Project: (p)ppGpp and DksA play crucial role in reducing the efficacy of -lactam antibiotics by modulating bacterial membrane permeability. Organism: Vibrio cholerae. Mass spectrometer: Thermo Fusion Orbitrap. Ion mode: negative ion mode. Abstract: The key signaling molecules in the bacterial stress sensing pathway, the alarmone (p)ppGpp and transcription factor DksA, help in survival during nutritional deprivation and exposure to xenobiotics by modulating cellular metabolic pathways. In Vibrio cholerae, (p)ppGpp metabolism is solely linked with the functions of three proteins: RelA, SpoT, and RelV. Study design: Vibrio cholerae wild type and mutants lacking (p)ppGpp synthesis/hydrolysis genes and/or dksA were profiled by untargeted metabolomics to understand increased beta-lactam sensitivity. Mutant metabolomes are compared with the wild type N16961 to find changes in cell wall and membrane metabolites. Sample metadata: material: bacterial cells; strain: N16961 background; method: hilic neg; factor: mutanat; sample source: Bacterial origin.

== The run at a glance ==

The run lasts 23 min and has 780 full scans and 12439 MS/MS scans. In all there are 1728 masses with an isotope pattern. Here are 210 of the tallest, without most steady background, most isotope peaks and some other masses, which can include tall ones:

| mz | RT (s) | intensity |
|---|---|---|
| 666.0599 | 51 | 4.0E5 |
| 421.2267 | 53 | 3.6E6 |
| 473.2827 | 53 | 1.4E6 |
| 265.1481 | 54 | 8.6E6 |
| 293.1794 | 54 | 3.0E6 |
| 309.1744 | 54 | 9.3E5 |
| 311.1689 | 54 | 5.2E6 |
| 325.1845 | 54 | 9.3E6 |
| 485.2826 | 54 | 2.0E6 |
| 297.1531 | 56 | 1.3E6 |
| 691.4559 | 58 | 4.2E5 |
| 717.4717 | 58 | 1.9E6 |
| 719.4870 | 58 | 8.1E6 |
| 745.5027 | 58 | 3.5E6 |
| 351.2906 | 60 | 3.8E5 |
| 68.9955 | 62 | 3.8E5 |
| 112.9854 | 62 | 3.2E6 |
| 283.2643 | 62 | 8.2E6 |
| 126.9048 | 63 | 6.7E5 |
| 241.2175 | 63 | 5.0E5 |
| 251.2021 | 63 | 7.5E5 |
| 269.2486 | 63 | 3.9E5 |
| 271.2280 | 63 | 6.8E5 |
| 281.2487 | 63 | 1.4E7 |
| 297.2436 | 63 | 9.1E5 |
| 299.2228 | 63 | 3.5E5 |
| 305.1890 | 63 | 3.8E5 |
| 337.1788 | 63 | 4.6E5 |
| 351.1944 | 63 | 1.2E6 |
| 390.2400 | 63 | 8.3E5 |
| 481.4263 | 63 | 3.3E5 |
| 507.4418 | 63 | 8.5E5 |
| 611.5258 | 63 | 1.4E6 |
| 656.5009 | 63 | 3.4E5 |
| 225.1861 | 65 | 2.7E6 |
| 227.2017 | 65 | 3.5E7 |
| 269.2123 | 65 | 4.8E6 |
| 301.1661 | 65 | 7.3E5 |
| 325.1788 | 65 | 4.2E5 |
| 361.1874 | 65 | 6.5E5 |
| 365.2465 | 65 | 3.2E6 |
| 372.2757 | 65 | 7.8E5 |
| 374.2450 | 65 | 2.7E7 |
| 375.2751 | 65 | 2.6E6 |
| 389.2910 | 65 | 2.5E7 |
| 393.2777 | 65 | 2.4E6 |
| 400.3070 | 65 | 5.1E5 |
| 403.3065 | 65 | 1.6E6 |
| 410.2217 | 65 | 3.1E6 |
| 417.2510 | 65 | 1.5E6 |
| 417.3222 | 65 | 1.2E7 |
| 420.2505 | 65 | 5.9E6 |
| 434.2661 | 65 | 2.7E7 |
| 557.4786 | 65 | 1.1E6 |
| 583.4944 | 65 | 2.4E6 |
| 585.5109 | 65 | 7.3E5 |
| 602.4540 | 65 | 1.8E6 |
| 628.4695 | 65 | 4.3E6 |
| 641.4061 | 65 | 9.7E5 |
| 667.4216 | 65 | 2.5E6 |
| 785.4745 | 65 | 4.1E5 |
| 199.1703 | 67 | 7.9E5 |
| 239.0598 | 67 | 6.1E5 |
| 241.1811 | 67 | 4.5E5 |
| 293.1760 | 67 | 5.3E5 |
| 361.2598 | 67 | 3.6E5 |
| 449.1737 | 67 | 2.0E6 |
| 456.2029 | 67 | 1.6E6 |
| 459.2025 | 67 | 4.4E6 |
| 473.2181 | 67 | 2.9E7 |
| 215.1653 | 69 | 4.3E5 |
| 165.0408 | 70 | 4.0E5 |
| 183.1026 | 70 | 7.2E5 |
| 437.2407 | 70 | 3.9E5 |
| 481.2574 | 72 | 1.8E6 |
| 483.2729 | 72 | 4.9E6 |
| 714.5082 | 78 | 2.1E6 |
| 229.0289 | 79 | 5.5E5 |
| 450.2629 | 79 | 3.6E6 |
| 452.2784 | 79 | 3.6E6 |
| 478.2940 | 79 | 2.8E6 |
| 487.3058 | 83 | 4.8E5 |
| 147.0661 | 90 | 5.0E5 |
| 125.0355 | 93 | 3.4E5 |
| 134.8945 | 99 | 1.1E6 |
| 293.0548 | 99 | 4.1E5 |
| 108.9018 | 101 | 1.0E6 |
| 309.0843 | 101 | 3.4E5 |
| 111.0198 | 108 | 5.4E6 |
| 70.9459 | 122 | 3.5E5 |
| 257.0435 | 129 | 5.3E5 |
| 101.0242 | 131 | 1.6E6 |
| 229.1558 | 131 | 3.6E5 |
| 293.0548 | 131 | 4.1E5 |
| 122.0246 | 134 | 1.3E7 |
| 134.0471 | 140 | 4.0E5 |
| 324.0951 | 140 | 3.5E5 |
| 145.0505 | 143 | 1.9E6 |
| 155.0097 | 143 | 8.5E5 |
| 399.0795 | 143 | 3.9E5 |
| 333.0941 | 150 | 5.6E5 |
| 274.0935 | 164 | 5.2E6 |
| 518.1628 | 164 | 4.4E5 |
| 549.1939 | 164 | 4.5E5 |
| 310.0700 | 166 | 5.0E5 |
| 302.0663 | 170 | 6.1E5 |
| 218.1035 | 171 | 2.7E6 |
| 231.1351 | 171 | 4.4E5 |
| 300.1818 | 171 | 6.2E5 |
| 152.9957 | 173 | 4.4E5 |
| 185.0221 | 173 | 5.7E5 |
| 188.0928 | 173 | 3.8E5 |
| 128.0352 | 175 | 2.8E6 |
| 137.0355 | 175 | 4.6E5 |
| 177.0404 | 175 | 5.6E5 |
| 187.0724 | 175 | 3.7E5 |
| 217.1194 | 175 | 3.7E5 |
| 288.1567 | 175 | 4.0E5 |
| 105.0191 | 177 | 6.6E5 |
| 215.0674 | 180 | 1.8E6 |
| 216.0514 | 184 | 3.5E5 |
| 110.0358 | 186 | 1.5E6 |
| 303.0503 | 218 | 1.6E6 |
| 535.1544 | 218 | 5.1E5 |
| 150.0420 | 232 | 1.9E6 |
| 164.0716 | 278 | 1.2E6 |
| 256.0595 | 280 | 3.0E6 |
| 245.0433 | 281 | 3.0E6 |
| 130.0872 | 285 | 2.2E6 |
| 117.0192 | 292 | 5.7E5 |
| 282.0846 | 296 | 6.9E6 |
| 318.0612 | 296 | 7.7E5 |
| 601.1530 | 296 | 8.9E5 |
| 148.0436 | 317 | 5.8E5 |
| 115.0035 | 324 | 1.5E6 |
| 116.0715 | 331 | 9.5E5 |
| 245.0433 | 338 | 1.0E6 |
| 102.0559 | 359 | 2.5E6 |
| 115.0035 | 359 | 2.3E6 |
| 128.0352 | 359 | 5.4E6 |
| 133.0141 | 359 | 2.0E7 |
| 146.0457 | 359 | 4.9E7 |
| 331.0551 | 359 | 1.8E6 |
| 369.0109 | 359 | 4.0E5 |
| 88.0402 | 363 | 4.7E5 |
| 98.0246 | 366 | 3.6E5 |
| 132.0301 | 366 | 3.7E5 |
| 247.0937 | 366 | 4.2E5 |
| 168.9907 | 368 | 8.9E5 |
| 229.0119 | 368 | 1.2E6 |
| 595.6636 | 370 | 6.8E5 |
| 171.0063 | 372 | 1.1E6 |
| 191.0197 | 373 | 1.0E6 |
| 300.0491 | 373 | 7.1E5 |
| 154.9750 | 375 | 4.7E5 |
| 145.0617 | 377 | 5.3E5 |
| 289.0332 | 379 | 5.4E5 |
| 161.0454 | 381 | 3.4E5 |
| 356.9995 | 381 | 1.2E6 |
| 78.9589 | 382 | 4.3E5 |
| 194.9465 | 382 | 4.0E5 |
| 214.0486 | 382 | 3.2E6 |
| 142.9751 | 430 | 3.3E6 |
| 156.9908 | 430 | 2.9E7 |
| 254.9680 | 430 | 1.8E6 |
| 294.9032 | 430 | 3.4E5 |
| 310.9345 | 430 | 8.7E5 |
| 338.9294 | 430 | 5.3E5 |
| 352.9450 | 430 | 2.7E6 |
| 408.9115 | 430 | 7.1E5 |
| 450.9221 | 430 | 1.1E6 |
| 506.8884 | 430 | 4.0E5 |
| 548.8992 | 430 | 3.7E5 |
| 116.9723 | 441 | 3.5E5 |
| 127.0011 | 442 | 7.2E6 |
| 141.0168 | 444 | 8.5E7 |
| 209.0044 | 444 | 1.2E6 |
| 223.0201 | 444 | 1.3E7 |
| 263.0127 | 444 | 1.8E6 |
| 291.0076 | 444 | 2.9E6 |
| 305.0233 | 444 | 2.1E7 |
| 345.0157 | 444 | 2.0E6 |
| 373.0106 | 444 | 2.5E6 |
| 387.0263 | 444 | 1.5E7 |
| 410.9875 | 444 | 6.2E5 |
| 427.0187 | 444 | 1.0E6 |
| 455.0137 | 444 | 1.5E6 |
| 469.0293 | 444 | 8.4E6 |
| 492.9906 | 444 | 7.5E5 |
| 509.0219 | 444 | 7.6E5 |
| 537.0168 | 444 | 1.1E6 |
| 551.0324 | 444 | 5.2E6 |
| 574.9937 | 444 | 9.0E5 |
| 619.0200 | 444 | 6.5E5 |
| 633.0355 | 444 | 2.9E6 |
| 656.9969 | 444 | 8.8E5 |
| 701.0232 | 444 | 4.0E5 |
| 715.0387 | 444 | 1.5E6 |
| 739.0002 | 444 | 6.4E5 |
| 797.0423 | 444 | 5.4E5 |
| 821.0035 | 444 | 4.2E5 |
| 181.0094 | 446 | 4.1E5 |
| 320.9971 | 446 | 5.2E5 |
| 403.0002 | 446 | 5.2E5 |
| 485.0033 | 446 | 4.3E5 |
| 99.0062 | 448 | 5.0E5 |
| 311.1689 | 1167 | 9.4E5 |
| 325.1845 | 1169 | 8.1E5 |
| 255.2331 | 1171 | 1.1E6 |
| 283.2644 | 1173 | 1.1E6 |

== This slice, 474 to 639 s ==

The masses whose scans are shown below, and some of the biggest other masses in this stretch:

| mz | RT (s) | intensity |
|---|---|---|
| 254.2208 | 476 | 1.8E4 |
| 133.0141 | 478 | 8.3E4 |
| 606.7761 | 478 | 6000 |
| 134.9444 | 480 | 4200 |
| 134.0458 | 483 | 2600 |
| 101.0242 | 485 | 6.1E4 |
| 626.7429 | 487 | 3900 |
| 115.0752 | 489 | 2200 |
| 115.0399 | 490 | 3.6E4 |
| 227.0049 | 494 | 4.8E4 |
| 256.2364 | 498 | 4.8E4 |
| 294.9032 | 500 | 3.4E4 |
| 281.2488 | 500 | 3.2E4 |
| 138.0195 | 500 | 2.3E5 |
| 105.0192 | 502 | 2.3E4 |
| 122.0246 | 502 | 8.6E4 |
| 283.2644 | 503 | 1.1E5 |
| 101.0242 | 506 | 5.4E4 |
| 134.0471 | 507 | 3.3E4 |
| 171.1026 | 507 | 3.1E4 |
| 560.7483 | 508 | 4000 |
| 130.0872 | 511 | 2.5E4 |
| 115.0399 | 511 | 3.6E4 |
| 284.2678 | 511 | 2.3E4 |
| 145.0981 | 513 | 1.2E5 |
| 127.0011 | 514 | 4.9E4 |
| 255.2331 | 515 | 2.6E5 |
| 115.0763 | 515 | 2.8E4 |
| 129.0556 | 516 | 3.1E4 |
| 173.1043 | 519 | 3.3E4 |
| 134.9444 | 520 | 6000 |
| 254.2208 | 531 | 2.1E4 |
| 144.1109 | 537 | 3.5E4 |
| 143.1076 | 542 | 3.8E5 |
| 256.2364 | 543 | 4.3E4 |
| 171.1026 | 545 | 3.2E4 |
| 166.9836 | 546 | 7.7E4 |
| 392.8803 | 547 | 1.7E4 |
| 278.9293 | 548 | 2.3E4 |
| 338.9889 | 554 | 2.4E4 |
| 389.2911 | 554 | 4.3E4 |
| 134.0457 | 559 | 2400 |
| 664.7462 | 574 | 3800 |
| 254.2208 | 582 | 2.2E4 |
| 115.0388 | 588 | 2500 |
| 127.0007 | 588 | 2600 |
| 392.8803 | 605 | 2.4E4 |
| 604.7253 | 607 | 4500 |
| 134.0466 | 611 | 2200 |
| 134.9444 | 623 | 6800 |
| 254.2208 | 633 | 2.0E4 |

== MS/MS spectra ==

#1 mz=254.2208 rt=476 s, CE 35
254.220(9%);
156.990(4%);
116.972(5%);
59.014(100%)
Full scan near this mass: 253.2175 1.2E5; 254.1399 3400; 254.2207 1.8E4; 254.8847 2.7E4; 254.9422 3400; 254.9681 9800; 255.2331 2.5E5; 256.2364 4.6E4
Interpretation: Tentative composition C16H29O2-. What was isolated is the M+1 isotope of that ion. The spectrum may be mixed.

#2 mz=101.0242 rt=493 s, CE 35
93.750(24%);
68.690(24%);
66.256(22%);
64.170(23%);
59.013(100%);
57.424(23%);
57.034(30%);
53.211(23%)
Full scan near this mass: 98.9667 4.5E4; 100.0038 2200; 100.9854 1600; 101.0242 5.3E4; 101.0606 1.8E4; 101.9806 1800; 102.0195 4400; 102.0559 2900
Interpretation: Composition C4H5O3-; not identified further. Some main peaks are unassigned, so the spectrum may be mixed.

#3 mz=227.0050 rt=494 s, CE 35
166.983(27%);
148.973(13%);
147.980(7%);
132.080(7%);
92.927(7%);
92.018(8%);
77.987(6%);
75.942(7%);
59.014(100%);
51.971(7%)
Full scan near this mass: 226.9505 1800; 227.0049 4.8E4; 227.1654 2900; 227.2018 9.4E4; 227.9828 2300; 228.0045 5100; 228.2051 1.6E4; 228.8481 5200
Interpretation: Formula candidates: C6H11O5S2- 0.08. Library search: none. The spectrum may be mixed.

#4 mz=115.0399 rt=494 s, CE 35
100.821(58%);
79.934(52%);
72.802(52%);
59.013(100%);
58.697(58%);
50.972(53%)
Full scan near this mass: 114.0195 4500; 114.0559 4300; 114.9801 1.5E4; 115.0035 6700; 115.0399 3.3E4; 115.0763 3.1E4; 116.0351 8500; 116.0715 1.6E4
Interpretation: Composition C5H7O3-; not identified further. This scan alone may not settle the call. Some main peaks are unassigned, so the spectrum may be mixed. The spectrum may be mixed.

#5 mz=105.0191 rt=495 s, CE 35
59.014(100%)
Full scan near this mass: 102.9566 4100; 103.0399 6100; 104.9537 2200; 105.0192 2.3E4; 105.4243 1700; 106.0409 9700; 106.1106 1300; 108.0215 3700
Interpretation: Tentative composition C3H5O4-. This scan alone may not settle the call.
Annotated peaks:
59.014 C2H3O2-

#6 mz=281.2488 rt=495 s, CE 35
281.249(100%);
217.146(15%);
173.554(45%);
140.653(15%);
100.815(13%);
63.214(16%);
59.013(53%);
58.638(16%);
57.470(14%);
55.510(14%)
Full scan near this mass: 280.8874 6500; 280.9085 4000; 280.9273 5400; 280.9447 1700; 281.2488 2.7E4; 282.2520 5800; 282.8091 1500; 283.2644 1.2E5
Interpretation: Tentative composition C18H33O2-. This scan alone may not settle the call. Some main peaks are unassigned, so the spectrum may be mixed.

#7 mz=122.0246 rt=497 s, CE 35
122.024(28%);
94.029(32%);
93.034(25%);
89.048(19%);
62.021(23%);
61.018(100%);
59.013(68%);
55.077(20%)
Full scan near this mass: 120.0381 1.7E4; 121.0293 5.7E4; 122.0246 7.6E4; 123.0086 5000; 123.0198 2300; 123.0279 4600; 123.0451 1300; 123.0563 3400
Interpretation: C6H4NO2-; most likely C6H5NO2 as [M-H]-. No structure assigned.

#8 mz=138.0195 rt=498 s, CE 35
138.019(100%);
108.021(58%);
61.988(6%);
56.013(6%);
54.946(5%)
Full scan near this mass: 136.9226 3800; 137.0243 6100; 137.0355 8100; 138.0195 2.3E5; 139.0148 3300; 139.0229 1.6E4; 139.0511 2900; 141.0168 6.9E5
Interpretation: Composition C6H4NO3-; not identified further.

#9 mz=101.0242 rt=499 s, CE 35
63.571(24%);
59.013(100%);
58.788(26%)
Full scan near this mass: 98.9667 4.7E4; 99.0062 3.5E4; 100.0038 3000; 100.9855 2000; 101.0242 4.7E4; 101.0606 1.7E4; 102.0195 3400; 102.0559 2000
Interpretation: Composition C4H5O3-; not identified further. This scan alone may not settle the call.
Annotated peaks:
59.013 C2H3O2-

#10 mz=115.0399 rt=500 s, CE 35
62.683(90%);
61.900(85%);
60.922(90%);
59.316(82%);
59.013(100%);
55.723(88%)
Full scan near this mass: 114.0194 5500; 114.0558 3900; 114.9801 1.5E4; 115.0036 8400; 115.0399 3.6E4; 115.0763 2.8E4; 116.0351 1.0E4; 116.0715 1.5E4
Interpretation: Composition C5H7O3-; not identified further. This scan alone may not settle the call. Some main peaks are unassigned, so the spectrum may be mixed. The spectrum may be mixed.

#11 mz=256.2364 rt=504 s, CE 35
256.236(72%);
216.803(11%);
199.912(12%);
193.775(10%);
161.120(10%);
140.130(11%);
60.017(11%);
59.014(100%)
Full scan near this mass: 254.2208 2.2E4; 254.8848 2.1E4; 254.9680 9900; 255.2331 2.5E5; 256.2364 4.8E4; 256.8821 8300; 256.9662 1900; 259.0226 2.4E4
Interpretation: C16H31O2-; most likely C16H32O2 as [M-H]-. No structure assigned. What was isolated is the M+1 isotope of that ion.

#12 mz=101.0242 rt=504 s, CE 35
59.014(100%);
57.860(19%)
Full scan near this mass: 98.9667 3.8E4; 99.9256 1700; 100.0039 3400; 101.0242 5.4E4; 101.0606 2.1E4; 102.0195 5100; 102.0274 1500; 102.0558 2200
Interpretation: Composition C4H5O3-; not identified further. This scan alone may not settle the call.
Annotated peaks:
59.014 C2H3O2-

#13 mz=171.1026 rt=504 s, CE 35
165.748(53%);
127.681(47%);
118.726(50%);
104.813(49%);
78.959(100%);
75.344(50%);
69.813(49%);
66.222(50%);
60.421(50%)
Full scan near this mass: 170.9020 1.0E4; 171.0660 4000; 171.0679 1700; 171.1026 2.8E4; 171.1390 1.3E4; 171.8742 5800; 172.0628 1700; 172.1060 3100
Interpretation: Tentative composition C9H15O3-. This scan alone may not settle the call. Some main peaks are unassigned, so the spectrum may be mixed. The spectrum may be mixed.

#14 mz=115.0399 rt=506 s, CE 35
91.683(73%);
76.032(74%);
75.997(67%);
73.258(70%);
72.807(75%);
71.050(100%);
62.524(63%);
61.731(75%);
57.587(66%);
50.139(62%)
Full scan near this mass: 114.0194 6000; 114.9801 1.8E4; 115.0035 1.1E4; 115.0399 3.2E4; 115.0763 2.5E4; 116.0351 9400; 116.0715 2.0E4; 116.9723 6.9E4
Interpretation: Composition C5H7O3-; not identified further. This scan alone may not settle the call. Some main peaks are unassigned, so the spectrum may be mixed. The spectrum may be mixed.

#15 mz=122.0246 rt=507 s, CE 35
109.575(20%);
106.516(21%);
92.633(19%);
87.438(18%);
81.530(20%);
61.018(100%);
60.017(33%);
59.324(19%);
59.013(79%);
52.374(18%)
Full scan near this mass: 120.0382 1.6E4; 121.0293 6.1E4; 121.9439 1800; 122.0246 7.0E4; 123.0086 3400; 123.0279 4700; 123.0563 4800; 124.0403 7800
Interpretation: Composition C6H4NO2-; not identified further. This scan alone may not settle the call.

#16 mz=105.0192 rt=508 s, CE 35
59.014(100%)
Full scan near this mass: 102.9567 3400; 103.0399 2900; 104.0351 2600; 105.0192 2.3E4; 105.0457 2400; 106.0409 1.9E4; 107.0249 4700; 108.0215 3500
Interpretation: Tentative composition C3H5O4-. This scan alone may not settle the call.
Annotated peaks:
59.014 C2H3O2-

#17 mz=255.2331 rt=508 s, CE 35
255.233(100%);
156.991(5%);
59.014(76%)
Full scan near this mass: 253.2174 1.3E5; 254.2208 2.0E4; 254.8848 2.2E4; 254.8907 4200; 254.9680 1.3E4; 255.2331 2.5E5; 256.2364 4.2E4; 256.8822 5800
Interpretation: C16H31O2-; most likely C16H32O2 as [M-H]-. No structure assigned.
Annotated peaks:
59.014 C2H3O2-
255.233 C16H31O2- precursor
Possible structures for C16H32O2 [M-H]- (probability):
Tetradecyl acetate, CCCCCCCCCCCCCCOC(C)=O 13%
tetradecan-2-yl acetate, CCCCCCCCCCCCC(C)OC(C)=O 4%
something else 83%

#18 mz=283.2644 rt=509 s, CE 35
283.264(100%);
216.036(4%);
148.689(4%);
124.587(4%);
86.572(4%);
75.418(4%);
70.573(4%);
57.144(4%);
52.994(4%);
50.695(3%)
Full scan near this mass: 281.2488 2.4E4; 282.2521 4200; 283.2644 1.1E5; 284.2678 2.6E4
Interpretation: Tentative composition C18H35O2-. This scan alone may not settle the call.

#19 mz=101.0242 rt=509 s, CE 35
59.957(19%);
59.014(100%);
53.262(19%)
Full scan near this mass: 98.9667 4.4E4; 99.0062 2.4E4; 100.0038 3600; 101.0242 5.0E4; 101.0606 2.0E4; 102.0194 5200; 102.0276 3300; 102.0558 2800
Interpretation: Composition C4H5O3-; not identified further. This scan alone may not settle the call.
Annotated peaks:
59.014 C2H3O2-

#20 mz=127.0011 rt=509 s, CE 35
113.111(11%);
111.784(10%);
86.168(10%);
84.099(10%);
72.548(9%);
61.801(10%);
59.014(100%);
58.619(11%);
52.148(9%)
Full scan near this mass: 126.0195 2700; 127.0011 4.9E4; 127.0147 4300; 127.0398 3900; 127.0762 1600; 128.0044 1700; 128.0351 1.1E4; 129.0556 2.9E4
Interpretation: Tentative composition C3H4NaO4-. Another ion of the same compound would help confirm this.
Annotated peaks:
59.014 C2H3O2-

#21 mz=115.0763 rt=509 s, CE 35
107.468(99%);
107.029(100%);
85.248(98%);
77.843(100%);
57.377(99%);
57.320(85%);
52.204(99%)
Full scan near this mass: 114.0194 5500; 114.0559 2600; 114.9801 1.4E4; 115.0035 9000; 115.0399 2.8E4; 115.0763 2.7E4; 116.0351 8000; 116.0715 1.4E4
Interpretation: Tentative composition C6H11O2-. This scan alone may not settle the call. Some main peaks are unassigned, so the spectrum may be mixed. The spectrum may be mixed.

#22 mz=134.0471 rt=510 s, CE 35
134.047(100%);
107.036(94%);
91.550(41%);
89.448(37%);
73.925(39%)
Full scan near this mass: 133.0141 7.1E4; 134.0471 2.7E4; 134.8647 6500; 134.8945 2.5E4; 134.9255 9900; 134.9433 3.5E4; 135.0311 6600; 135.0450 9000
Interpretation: Composition C5H4N5-; not identified further. This scan alone may not settle the call.

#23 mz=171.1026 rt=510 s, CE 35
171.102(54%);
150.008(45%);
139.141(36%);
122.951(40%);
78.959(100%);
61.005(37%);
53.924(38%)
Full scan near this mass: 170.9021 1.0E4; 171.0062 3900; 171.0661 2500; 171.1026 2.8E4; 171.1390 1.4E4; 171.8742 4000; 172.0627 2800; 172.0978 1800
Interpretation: Tentative composition C9H15O3-. Some main peaks are unassigned, so the spectrum may be mixed. The spectrum may be mixed.

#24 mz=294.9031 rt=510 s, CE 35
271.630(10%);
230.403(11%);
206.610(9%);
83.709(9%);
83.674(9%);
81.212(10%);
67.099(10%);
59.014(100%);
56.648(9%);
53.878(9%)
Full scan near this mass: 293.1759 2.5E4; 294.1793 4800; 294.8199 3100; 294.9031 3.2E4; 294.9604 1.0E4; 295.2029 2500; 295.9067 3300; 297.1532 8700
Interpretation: Probably not a sample metabolite as such: salt cluster ion, C4H6O8ClK2-. This scan alone may not settle the call.

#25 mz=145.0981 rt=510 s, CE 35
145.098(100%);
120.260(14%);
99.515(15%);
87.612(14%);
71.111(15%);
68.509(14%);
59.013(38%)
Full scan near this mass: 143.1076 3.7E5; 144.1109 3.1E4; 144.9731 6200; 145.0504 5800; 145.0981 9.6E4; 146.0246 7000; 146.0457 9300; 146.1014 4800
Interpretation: Composition C6H13N2O2-; not identified further. This scan alone may not settle the call.

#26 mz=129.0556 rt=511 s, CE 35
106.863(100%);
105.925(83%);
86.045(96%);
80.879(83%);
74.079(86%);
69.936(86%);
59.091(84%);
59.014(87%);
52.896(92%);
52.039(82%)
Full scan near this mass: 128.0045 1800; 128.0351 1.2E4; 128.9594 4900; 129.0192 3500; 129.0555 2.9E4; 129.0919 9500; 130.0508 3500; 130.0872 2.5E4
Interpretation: Composition C6H9O3-; not identified further. This scan alone may not settle the call. Some main peaks are unassigned, so the spectrum may be mixed.

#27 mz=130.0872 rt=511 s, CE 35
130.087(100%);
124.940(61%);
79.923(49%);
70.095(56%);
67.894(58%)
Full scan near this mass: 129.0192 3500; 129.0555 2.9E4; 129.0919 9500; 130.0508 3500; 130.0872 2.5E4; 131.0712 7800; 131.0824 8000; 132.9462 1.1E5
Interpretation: Tentative composition C6H12NO2-. This scan alone may not settle the call. Some main peaks are unassigned, so the spectrum may be mixed.

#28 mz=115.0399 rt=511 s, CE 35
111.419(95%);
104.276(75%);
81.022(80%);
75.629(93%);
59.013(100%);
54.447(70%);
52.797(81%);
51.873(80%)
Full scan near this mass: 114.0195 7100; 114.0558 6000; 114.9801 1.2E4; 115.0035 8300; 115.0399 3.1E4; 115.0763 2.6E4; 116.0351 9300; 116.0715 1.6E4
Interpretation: Composition C5H7O3-; not identified further. This scan alone may not settle the call. Some main peaks are unassigned, so the spectrum may be mixed. The spectrum may be mixed.

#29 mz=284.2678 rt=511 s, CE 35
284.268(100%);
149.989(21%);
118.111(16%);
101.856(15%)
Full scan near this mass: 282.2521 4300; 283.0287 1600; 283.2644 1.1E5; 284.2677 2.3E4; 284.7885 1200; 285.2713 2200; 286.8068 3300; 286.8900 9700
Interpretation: Composition C18H35O2-; not identified further. What was isolated is the M+1 isotope of that ion.

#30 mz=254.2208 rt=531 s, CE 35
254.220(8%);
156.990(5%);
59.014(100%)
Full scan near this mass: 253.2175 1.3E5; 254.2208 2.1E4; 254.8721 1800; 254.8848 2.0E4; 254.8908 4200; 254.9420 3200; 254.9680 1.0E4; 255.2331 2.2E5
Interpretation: Tentative composition C16H29O2-. What was isolated is the M+1 isotope of that ion. The spectrum may be mixed.

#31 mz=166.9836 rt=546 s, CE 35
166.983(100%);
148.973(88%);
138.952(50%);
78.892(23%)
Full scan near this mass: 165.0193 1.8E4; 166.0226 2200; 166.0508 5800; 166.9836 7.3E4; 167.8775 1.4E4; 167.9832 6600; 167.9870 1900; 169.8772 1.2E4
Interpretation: Likely inorganic or metal-containing ion. This scan alone may not settle the call.

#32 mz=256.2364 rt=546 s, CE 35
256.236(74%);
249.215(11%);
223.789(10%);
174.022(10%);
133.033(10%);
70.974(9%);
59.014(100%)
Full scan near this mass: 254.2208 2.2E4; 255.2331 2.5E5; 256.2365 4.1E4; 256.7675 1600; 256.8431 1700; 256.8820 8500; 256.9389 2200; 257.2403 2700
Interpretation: C16H31O2-; most likely C16H32O2 as [M-H]-. No structure assigned. What was isolated is the M+1 isotope of that ion.

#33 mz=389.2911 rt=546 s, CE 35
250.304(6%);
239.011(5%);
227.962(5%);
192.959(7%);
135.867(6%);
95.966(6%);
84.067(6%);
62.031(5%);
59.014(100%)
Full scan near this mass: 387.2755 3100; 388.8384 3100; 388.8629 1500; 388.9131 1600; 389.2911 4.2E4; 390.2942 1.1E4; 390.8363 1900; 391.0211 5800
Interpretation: Tentative composition C21H41O6-.
Annotated peaks:
59.014 C2H3O2-

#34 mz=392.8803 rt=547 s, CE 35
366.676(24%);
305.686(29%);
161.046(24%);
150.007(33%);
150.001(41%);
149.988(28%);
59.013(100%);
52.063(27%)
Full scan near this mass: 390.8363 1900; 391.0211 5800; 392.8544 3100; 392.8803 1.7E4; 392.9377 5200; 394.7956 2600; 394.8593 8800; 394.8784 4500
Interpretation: No confident formula. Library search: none.

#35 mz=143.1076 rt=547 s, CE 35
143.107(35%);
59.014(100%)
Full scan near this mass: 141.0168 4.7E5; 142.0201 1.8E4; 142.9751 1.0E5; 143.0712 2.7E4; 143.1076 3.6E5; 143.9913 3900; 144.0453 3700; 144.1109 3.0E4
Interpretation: C8H15O2-; most likely C8H16O2 as [M-H]-. No structure assigned. This scan alone may not settle the call.
Annotated peaks:
59.014 C2H3O2-
143.107 C8H15O2- precursor
Possible structures for C8H16O2 [M-H]- (probability):
Hexyl acetate, CCCCCCOC(C)=O 23%
something else 77%

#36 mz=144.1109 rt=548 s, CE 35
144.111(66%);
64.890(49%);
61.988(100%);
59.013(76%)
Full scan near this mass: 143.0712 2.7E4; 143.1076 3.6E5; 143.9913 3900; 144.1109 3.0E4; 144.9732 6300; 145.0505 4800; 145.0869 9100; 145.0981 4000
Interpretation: Tentative composition C8H15O2-. What was isolated is the M+1 isotope of that ion.

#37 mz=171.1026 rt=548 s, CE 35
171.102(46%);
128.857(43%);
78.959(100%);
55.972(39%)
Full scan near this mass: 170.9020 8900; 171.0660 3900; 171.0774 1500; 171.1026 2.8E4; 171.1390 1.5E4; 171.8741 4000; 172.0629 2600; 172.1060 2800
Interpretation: Tentative composition C9H15O3-. This scan alone may not settle the call. Some main peaks are unassigned, so the spectrum may be mixed. The spectrum may be mixed.

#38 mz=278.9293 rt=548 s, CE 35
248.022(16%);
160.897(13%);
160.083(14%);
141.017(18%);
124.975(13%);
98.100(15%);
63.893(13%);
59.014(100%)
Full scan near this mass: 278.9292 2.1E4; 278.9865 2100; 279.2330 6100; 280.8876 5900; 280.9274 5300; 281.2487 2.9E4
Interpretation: Probably not a sample metabolite as such: salt cluster ion, C4H6O8ClNaK-. This scan alone may not settle the call.

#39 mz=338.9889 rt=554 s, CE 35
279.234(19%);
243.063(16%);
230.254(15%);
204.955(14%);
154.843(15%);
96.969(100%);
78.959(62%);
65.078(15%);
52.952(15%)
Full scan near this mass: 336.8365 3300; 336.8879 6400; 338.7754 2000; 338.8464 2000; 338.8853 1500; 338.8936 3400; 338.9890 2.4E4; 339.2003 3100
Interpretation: C6H13O12P2-; most likely C6H14O12P2 as [M-H]-. No structure assigned.
Annotated peaks:
78.959 O3P-
96.969 H2O4P-

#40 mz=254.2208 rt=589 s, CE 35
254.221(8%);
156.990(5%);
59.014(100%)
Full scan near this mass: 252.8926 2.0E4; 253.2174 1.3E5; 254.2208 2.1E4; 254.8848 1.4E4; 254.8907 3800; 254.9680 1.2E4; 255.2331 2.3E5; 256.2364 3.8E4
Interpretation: Tentative composition C16H29O2-. What was isolated is the M+1 isotope of that ion. The spectrum may be mixed.

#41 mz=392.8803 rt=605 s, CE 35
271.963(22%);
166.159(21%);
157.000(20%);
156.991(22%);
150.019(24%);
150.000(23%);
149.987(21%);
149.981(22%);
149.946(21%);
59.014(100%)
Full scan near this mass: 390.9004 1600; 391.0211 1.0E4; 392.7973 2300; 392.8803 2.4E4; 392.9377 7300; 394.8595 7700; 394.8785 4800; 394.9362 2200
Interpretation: No confident formula. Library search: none.

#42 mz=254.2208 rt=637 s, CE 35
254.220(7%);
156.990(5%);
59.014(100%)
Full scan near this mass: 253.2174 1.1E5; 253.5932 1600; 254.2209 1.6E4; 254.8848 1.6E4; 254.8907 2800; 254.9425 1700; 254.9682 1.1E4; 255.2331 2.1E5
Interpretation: Composition C16H29O2-; not identified further. What was isolated is the M+1 isotope of that ion. The spectrum may be mixed.

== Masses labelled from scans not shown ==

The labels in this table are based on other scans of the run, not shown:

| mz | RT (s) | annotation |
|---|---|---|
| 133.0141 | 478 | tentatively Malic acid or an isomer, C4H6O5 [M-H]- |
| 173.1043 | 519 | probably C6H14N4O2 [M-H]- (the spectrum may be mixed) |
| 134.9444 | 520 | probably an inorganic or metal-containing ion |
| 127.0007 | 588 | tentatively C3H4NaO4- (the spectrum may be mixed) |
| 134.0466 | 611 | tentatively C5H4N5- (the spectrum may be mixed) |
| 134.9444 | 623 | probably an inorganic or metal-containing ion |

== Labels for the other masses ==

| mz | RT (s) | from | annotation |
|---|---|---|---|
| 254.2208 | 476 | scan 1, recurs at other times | perhaps an isotope peak of C16H29O2- (perhaps background, or a peak's tail) |
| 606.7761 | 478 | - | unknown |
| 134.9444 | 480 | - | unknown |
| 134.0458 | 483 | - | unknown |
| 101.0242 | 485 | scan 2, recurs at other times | probably C4H5O3- (the spectrum may be mixed) (perhaps background, or a peak's tail) |
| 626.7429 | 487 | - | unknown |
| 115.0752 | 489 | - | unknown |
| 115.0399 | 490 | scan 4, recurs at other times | probably C5H7O3- (the spectrum may be mixed) (perhaps background, or a peak's tail) |
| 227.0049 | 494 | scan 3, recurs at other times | unknown (perhaps background, or a peak's tail) |
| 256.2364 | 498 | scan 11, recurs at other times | perhaps an isotope peak of C16H31O2- (perhaps background, or a peak's tail) |
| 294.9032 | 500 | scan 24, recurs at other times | probably a salt cluster ion (perhaps background, or a peak's tail) |
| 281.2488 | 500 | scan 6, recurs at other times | tentatively C18H33O2- (the spectrum may be mixed) (perhaps background, or a peak's tail) |
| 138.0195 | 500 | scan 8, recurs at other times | probably C6H4NO3- (perhaps background, or a peak's tail) |
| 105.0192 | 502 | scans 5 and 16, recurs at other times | tentatively C3H5O4- (perhaps background, or a peak's tail) |
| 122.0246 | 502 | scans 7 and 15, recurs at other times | probably C6H5NO2 [M-H]- (perhaps background, or a peak's tail) |
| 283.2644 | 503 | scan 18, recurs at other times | tentatively C18H35O2- (perhaps background, or a peak's tail) |
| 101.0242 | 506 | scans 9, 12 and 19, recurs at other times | probably C4H5O3- (perhaps background, or a peak's tail) |
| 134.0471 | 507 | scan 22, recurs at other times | probably C5H4N5- (perhaps background, or a peak's tail) |
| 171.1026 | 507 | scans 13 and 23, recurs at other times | tentatively C9H15O3- (the spectrum may be mixed) (perhaps background, or a peak's tail) |
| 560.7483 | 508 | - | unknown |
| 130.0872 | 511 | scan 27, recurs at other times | tentatively C6H12NO2- (the spectrum may be mixed) (perhaps background, or a peak's tail) |
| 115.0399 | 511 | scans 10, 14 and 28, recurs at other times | probably C5H7O3- (the spectrum may be mixed) (perhaps background, or a peak's tail) |
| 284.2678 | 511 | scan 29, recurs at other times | perhaps an isotope peak of C18H35O2- (perhaps background, or a peak's tail) |
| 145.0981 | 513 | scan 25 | probably C6H13N2O2- |
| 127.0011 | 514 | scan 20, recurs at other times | tentatively C3H4NaO4- (perhaps background, or a peak's tail) |
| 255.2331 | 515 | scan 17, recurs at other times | probably C16H32O2 [M-H]- (perhaps background, or a peak's tail) |
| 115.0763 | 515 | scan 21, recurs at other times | tentatively C6H11O2- (the spectrum may be mixed) (perhaps background, or a peak's tail) |
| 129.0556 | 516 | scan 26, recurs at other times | probably C6H9O3- (the spectrum may be mixed) (perhaps background, or a peak's tail) |
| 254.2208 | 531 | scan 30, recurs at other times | perhaps an isotope peak of C16H29O2- (perhaps background, or a peak's tail) |
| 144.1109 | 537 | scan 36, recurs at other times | perhaps an isotope peak of C8H15O2- (perhaps background, or a peak's tail) |
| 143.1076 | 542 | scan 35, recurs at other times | probably C8H16O2 [M-H]- (perhaps background, or a peak's tail) |
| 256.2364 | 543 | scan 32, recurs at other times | perhaps an isotope peak of C16H31O2- (perhaps background, or a peak's tail) |
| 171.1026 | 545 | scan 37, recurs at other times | tentatively C9H15O3- (the spectrum may be mixed) (perhaps background, or a peak's tail) |
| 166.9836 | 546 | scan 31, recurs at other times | probably an inorganic or metal-containing ion (perhaps background, or a peak's tail) |
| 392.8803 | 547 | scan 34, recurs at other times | unknown (perhaps background, or a peak's tail) |
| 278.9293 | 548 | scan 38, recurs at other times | probably a salt cluster ion (perhaps background, or a peak's tail) |
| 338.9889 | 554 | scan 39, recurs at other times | probably C6H14O12P2 [M-H]- (perhaps background, or a peak's tail) |
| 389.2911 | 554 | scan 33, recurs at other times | tentatively C21H41O6- (perhaps background, or a peak's tail) |
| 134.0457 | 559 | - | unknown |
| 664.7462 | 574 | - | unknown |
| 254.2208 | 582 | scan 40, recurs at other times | perhaps an isotope peak of C16H29O2- (perhaps background, or a peak's tail) |
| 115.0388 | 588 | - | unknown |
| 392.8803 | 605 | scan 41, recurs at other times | unknown (perhaps background, or a peak's tail) |
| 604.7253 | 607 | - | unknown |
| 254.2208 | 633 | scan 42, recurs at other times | perhaps an isotope peak of C16H29O2- (perhaps background, or a peak's tail) |